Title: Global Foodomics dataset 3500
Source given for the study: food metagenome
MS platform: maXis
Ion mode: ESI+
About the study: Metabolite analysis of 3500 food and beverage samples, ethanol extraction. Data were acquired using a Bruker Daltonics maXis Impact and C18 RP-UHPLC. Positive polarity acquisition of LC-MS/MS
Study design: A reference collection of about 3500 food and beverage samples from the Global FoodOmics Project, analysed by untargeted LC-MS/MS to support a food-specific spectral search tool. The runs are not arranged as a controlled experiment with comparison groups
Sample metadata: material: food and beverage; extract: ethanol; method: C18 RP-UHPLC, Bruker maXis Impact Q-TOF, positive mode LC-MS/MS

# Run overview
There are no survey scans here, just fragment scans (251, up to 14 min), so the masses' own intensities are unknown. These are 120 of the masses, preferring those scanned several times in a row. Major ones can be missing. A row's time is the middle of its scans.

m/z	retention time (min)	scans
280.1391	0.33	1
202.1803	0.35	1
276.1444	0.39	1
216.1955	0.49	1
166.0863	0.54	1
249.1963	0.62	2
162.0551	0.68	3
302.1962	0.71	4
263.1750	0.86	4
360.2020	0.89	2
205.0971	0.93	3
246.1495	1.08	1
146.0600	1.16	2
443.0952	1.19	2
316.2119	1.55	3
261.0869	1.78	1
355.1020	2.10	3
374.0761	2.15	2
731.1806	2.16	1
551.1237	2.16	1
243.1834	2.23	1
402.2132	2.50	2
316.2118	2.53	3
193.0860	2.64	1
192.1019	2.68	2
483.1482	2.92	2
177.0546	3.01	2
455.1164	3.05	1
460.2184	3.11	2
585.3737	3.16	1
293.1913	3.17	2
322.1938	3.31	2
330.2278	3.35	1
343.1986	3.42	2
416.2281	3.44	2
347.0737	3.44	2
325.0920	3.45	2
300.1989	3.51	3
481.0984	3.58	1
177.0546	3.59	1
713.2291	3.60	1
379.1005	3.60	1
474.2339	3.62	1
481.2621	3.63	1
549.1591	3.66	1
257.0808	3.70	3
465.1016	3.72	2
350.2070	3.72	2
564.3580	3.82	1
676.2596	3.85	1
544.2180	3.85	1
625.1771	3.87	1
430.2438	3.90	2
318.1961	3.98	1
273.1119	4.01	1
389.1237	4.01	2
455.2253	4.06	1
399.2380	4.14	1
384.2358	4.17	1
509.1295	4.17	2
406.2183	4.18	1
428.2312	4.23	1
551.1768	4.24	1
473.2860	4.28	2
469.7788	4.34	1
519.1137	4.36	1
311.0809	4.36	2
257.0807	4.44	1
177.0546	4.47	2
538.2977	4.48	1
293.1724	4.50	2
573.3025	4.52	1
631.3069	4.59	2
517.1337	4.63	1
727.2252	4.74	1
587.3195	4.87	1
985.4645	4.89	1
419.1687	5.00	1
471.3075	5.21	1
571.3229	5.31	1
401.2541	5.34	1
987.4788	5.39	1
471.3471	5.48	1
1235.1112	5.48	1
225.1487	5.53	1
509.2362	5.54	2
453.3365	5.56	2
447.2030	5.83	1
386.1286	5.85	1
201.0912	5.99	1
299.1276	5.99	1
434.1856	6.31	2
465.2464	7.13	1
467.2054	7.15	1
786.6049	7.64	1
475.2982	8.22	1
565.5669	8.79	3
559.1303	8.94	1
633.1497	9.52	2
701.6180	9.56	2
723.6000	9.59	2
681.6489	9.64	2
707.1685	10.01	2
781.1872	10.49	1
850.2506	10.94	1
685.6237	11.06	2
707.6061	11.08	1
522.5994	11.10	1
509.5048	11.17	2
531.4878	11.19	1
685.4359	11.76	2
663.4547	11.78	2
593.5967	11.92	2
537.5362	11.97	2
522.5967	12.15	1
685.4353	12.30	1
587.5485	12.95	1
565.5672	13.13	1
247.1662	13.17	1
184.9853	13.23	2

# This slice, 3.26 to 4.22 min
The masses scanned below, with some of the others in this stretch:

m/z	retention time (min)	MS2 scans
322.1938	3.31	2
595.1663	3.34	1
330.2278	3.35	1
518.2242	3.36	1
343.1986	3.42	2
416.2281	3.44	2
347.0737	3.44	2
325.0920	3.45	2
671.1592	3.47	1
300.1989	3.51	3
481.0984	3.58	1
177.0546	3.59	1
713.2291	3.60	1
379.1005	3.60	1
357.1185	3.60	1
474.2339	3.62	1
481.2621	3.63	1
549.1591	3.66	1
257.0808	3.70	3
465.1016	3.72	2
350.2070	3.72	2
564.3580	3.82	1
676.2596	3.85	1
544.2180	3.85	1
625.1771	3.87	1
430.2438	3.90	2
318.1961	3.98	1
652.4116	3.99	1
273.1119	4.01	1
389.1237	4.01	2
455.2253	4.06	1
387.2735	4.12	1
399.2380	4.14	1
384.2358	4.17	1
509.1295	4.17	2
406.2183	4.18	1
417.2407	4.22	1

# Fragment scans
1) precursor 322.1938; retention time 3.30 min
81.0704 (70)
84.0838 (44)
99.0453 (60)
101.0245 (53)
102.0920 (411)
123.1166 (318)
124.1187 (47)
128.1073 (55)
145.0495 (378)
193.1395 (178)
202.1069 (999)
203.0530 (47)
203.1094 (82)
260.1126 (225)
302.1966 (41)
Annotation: Small ions: 128.1073 C7H14NO+, 123.1166 C9H15+, 102.0920 C5H12NO+, 81.0704 C6H9+.

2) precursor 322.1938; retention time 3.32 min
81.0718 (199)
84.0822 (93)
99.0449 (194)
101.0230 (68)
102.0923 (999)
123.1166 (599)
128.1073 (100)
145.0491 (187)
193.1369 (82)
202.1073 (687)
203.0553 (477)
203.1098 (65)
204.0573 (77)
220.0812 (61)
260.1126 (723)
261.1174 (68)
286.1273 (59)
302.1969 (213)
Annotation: Small ions: 128.1073 C7H14NO+, 123.1166 C9H15+, 101.0230 C4H5O3+, 99.0449 C5H7O2+.

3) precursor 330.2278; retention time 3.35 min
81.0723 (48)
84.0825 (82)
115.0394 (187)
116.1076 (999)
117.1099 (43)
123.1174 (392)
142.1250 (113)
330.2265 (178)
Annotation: C17H32NO5+; most likely C17H31NO5 as [M+H]+. No structure assigned. Likely class: Fatty Acyls.
Possible structures for C17H31NO5 [M+H]+ (probability): COCCN1C(C)(C)CC(OC(=O)CCCC(=O)O)CC1(C)C (in silico) 9% | COCCN1C(C)(C)CC(OC(=O)CCC(=O)OC)CC1(C)C (in silico) 6% | none of these 85%
Peak formulas, by exact mass: m/z 330.2265 C17H32NO5+ precursor | m/z 123.1174 C9H15+ | m/z 116.1076 C6H14NO+ | m/z 115.0394 C5H7O3+

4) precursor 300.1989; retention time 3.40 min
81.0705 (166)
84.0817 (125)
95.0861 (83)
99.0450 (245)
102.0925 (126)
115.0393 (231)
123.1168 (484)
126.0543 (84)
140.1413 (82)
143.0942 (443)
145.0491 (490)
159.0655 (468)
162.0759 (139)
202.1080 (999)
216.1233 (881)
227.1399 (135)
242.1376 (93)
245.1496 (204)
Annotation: Small ions: 123.1168 C9H15+, 95.0861 C7H11+, 81.0705 C6H9+.

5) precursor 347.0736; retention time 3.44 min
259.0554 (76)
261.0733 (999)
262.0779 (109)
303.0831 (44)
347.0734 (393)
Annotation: Composition C15H16NaO8+; not identified further. Another ion of the same compound would help confirm this.
Peak formulas, by exact mass: m/z 347.0734 C15H16NaO8+ precursor | m/z 261.0733 C12H14NaO5+

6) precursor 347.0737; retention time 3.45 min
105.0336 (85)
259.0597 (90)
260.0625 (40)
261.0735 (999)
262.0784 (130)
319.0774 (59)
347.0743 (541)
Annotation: Composition C15H16NaO8+; not identified further. Another ion of the same compound would help confirm this.
Peak formulas, by exact mass: m/z 347.0743 C15H16NaO8+ precursor | m/z 261.0735 C12H14NaO5+ | m/z 105.0336 C7H5O+

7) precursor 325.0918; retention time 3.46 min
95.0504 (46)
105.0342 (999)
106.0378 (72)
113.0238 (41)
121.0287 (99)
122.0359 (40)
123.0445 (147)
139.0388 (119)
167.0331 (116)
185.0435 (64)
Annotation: C15H17O8+; most likely C15H16O8 as [M+H]+. No structure assigned.
Peak formulas, by exact mass: m/z 139.0388 C7H7O3+ | m/z 123.0445 C7H7O2+ | m/z 121.0287 C7H5O2+ | m/z 113.0238 C5H5O3+ | m/z 105.0342 C7H5O+

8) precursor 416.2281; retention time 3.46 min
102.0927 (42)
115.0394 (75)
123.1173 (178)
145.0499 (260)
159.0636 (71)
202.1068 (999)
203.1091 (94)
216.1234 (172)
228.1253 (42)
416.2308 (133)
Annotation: Composition C20H34NO8+; not identified further. A better scan would help confirm this.

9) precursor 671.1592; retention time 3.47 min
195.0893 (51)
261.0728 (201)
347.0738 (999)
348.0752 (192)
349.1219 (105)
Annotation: Elutes with scan 7, and together they fit one molecule, C15H16O8, as [M+H]+ there and [2M+Na]+ here. That would make the ion C30H32NaO16+.
Peak formulas, by exact mass: m/z 347.0738 C15H16NaO8+

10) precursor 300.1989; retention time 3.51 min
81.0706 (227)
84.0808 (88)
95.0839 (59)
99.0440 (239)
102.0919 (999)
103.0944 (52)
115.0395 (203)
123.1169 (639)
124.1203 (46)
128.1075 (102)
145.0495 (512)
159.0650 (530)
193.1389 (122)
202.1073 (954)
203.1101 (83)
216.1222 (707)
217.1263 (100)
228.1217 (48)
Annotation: Likely magnesium adduct ion: MgC12H31NO4Na+.

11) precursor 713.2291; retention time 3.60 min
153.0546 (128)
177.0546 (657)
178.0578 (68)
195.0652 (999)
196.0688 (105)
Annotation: Composition C32H41O18+; not identified further.
Peak formulas, by exact mass: m/z 195.0652 C10H11O4+ | m/z 177.0546 C10H9O3+ | m/z 153.0546 C8H9O3+

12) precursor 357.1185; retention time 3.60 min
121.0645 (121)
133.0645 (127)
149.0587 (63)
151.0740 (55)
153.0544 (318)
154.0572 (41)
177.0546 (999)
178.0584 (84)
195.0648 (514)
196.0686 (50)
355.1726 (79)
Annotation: Tentatively Gentiopicroside, C=CC1C2=CCOC(=O)C2=COC1OC1OC(CO)C(O)C(O)C1O or a related isomer (C16H20O9, [M+H]+). Likely class: Organooxygen compounds.
Possible structures for C16H20O9 [M+H]+ (probability): Gentiopicroside, C=CC1C2=CCOC(=O)C2=COC1OC1OC(CO)C(O)C(O)C1O 46% | none of these 54%
Peak formulas, by exact mass: m/z 195.0648 C10H11O4+ | m/z 177.0546 C10H9O3+ | m/z 153.0544 C8H9O3+ | m/z 133.0645 C9H9O+ | m/z 121.0645 C8H9O+

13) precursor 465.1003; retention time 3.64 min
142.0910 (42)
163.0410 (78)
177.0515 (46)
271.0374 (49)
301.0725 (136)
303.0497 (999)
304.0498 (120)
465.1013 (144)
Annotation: Composition C21H21O12+; not identified further.
Peak formulas, by exact mass: m/z 465.1013 C21H21O12+ precursor | m/z 303.0497 C15H11O7+ | m/z 301.0725 C16H13O6+

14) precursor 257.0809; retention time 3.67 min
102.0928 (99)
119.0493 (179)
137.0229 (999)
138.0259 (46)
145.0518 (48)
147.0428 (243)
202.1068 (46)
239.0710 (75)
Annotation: Composition C15H13O4+; not identified further. Likely class: Linear 1,3-diarylpropanoids.
Peak formulas, by exact mass: m/z 239.0710 C15H11O3+ | m/z 137.0229 C7H5O3+ | m/z 119.0493 C8H7O+

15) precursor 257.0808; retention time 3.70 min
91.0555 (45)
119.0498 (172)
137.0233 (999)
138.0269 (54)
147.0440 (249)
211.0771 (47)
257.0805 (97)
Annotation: [M+H]+, C15H12O4, O=C(C=Cc1ccc(O)cc1)c1ccc(O)cc1O, isoliquiritigenin [level 2] The spectrum does not separate it from Liquiritigenin (O=C1CC(c2ccc(O)cc2)Oc2cc(O)ccc21). Belongs to Phenylpropanoids and polyketides / Linear 1,3-diarylpropanoids.
Peak formulas, by exact mass: m/z 257.0805 C15H13O4+ precursor | m/z 147.0440 C9H7O2+ | m/z 137.0233 C7H5O3+ | m/z 119.0498 C8H7O+

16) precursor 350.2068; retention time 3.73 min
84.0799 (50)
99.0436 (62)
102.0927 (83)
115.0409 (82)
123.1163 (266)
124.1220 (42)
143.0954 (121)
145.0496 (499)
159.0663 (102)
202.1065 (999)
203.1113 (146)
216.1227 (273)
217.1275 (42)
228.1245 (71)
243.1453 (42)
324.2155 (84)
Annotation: Ion formula probably C18H28N3O4+. Likely class: Polypeptides. A better scan would help confirm this.
Peak formulas, by exact mass: m/z 228.1245 C11H18NO4+ | m/z 216.1227 C10H18NO4+ | m/z 159.0663 C7H11O4+ | m/z 145.0496 C6H9O4+ | m/z 123.1163 C9H15+ | m/z 99.0436 C5H7O2+

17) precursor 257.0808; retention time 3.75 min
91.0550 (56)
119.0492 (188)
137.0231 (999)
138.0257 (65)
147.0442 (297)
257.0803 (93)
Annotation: Composition C15H13O4+; not identified further. Likely class: Linear 1,3-diarylpropanoids.
Peak formulas, by exact mass: m/z 257.0803 C15H13O4+ precursor | m/z 147.0442 C9H7O2+ | m/z 137.0231 C7H5O3+ | m/z 119.0492 C8H7O+ | m/z 91.0550 C7H7+

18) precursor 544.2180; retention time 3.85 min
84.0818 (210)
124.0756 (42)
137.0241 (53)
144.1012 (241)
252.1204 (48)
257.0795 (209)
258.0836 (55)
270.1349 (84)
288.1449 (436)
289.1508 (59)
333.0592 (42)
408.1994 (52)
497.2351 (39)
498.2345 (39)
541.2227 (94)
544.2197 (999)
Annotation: Ion formula probably C28H34NO10+. Another ion of the same compound would help confirm this.
Peak formulas, by exact mass: m/z 544.2197 C28H34NO10+ precursor | m/z 288.1449 C13H22NO6+ | m/z 270.1349 C13H20NO5+ | m/z 137.0241 C7H5O3+ | m/z 124.0756 C7H10NO+ | m/z 84.0818 C5H10N+

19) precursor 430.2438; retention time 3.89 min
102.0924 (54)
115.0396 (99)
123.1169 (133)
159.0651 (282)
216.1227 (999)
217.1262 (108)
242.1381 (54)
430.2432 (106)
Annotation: [M+H]+ of C21H35NO8, probably COC(=O)CCC(=O)OCCN1C(C)(C)CC(OC(=O)CCC(=O)OC)CC1(C)C. Likely class: Carboxylic acids and derivatives.
Possible structures for C21H35NO8 [M+H]+ (probability): COC(=O)CCC(=O)OCCN1C(C)(C)CC(OC(=O)CCC(=O)OC)CC1(C)C 78% | none of these 22%
Peak formulas, by exact mass: m/z 430.2432 C21H36NO8+ precursor | m/z 216.1227 C10H18NO4+ | m/z 159.0651 C7H11O4+ (*CCOC(=O)CCC(=O)OC) | m/z 123.1169 C9H15+ | m/z 115.0396 C5H7O3+ (*C(=O)CCC(=O)OC) | m/z 102.0924 C5H12NO+

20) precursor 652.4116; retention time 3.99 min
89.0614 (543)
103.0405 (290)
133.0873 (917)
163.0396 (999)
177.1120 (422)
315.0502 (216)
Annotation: [M+NH4]+ of C28H58O15, probably HO-PEG14-OH, OCCOCCOCCOCCOCCOCCOCCOCCOCCOCCOCCOCCOCCOCCO.

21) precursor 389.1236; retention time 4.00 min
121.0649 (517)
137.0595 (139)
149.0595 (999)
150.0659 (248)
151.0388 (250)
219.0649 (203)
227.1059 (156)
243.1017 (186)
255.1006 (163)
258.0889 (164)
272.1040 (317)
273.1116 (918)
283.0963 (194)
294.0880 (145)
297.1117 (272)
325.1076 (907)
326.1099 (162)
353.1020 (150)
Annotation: C20H21O8+; most likely C20H20O8 as [M+H]+. No structure assigned.
Peak formulas, by exact mass: m/z 353.1020 C20H17O6+ | m/z 325.1076 C19H17O5+ | m/z 297.1117 C18H17O4+ | m/z 283.0963 C17H15O4+ | m/z 272.1040 C16H16O4+• | m/z 258.0889 C15H14O4+• | m/z 243.1017 C15H15O3+ | m/z 219.0649 C12H11O4+ | m/z 151.0388 C8H7O3+ | m/z 149.0595 C9H9O2+ | m/z 137.0595 C8H9O2+ | m/z 121.0649 C8H9O+

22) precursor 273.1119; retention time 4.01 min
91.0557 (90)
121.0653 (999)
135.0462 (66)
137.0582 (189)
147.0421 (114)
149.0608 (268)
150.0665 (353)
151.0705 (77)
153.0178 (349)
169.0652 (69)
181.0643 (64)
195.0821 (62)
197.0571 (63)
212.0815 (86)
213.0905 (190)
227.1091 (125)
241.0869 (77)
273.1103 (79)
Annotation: C16H17O4+; most likely C16H16O4 as [M+H]+. No structure assigned.
Peak formulas, by exact mass: m/z 273.1103 C16H17O4+ precursor | m/z 241.0869 C15H13O3+ | m/z 213.0905 C14H13O2+ | m/z 181.0643 C13H9O+ | m/z 169.0652 C12H9O+ | m/z 153.0178 C7H5O4+ | m/z 149.0608 C9H9O2+ | m/z 121.0653 C8H9O+

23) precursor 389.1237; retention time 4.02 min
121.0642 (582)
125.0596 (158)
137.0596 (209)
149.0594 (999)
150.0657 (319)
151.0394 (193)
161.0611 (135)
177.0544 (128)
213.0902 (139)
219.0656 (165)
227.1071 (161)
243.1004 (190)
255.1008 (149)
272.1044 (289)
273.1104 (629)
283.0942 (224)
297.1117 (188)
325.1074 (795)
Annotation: C20H21O8+; most likely C20H20O8 as [M+H]+. No structure assigned.
Peak formulas, by exact mass: m/z 325.1074 C19H17O5+ | m/z 297.1117 C18H17O4+ | m/z 272.1044 C16H16O4+• | m/z 227.1071 C15H15O2+ | m/z 219.0656 C12H11O4+ | m/z 177.0544 C10H9O3+ | m/z 151.0394 C8H7O3+ | m/z 149.0594 C9H9O2+ | m/z 137.0596 C8H9O2+ | m/z 125.0596 C7H9O2+ | m/z 121.0642 C8H9O+

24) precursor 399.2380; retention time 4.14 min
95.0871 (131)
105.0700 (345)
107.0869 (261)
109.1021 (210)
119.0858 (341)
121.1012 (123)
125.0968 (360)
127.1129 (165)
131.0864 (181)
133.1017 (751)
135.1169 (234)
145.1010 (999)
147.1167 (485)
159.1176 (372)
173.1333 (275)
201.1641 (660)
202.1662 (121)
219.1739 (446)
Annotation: C21H35O7+; most likely C21H34O7 as [M+H]+. No structure assigned. Likely class: Prenol lipids.
Peak formulas, by exact mass: m/z 219.1739 C15H23O+ | m/z 201.1641 C15H21+ | m/z 173.1333 C13H17+ | m/z 159.1176 C12H15+ | m/z 147.1167 C11H15+ | m/z 145.1010 C11H13+ | m/z 135.1169 C10H15+ | m/z 133.1017 C10H13+ | m/z 131.0864 C10H11+ | m/z 127.1129 C8H15O+ | m/z 125.0968 C8H13O+ | m/z 121.1012 C9H13+ | m/z 119.0858 C9H11+ | m/z 109.1021 C8H13+ | m/z 105.0700 C8H9+

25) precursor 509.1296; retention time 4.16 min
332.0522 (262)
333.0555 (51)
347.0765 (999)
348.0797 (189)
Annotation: C23H25O13+; most likely C23H24O13 as [M+H]+. No structure assigned. Likely class: Flavonoids.
Peak formulas, by exact mass: m/z 347.0765 C17H15O8+ | m/z 332.0522 C16H12O8+•

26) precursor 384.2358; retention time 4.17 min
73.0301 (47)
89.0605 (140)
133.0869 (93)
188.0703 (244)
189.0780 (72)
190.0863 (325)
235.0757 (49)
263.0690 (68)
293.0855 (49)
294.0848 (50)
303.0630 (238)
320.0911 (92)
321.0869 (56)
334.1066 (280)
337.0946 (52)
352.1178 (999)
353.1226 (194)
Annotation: Small ions: 133.0869 C6H13O3+, 89.0605 C4H9O2+.

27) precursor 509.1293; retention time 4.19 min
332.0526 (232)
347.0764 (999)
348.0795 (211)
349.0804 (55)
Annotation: C23H25O13+; most likely C23H24O13 as [M+H]+. No structure assigned. Likely class: Flavonoids.
Peak formulas, by exact mass: m/z 347.0764 C17H15O8+ | m/z 332.0526 C16H12O8+•

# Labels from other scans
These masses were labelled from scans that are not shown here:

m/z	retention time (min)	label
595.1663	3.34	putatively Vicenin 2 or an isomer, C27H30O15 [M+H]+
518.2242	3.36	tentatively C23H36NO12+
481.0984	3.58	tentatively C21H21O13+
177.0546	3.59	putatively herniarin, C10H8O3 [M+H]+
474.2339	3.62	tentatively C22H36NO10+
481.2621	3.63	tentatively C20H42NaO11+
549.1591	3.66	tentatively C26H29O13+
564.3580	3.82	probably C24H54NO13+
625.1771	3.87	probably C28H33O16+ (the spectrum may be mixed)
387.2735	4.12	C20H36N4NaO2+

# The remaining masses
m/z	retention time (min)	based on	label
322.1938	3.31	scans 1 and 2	no label
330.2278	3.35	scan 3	probably C17H31NO5 [M+H]+
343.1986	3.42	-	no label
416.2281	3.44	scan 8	probably C20H34NO8+
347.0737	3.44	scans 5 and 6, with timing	probably [M+Na]+ of the molecule that gives 325.0920 (C15H16O8)
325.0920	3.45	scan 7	probably C15H16O8 [M+H]+
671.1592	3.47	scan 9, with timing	probably [2M+Na]+ of the molecule that gives 325.0920 (C15H16O8)
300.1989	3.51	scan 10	probably a magnesium adduct ion
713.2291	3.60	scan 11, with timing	probably [2M+H]+ of the molecule that gives 357.1185 (tentatively Gentiopicroside or an isomer)
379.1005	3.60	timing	probably [M+Na]+ of the molecule that gives 357.1185 (tentatively Gentiopicroside or an isomer)
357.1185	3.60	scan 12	tentatively Gentiopicroside or an isomer, C16H20O9 [M+H]+
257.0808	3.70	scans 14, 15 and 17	putatively isoliquiritigenin or an isomer, C15H12O4 [M+H]+
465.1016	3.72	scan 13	C21H21O12+
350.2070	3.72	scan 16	tentatively C18H28N3O4+
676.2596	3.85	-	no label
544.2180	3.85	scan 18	tentatively C28H34NO10+
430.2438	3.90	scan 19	likely COC(=O)CCC(=O)OCCN1C(C)(C)CC(OC(=O)CCC(=O)OC)CC1(C)C, C21H35NO8 [M+H]+, usually a lab contaminant
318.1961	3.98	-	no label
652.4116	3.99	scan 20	likely HO-PEG14-OH, C28H58O15 [M+NH4]+, usually a lab contaminant
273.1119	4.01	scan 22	probably C16H16O4 [M+H]+
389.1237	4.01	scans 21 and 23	probably C20H20O8 [M+H]+
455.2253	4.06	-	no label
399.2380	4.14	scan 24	probably C21H34O7 [M+H]+
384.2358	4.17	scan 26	no label
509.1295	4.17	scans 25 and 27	probably C23H24O13 [M+H]+
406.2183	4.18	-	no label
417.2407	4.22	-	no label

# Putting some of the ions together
- At 3.45 min, 3 masses probably come from one molecule, C15H16O8: 325.0920 [M+H]+, 347.0737 [M+Na]+ and 671.1592 [2M+Na]+.
- At 3.60 min, 3 masses probably come from one molecule, tentatively Gentiopicroside or an isomer (C16H20O9): 357.1185 [M+H]+, 379.1005 [M+Na]+ and 713.2291 [2M+H]+.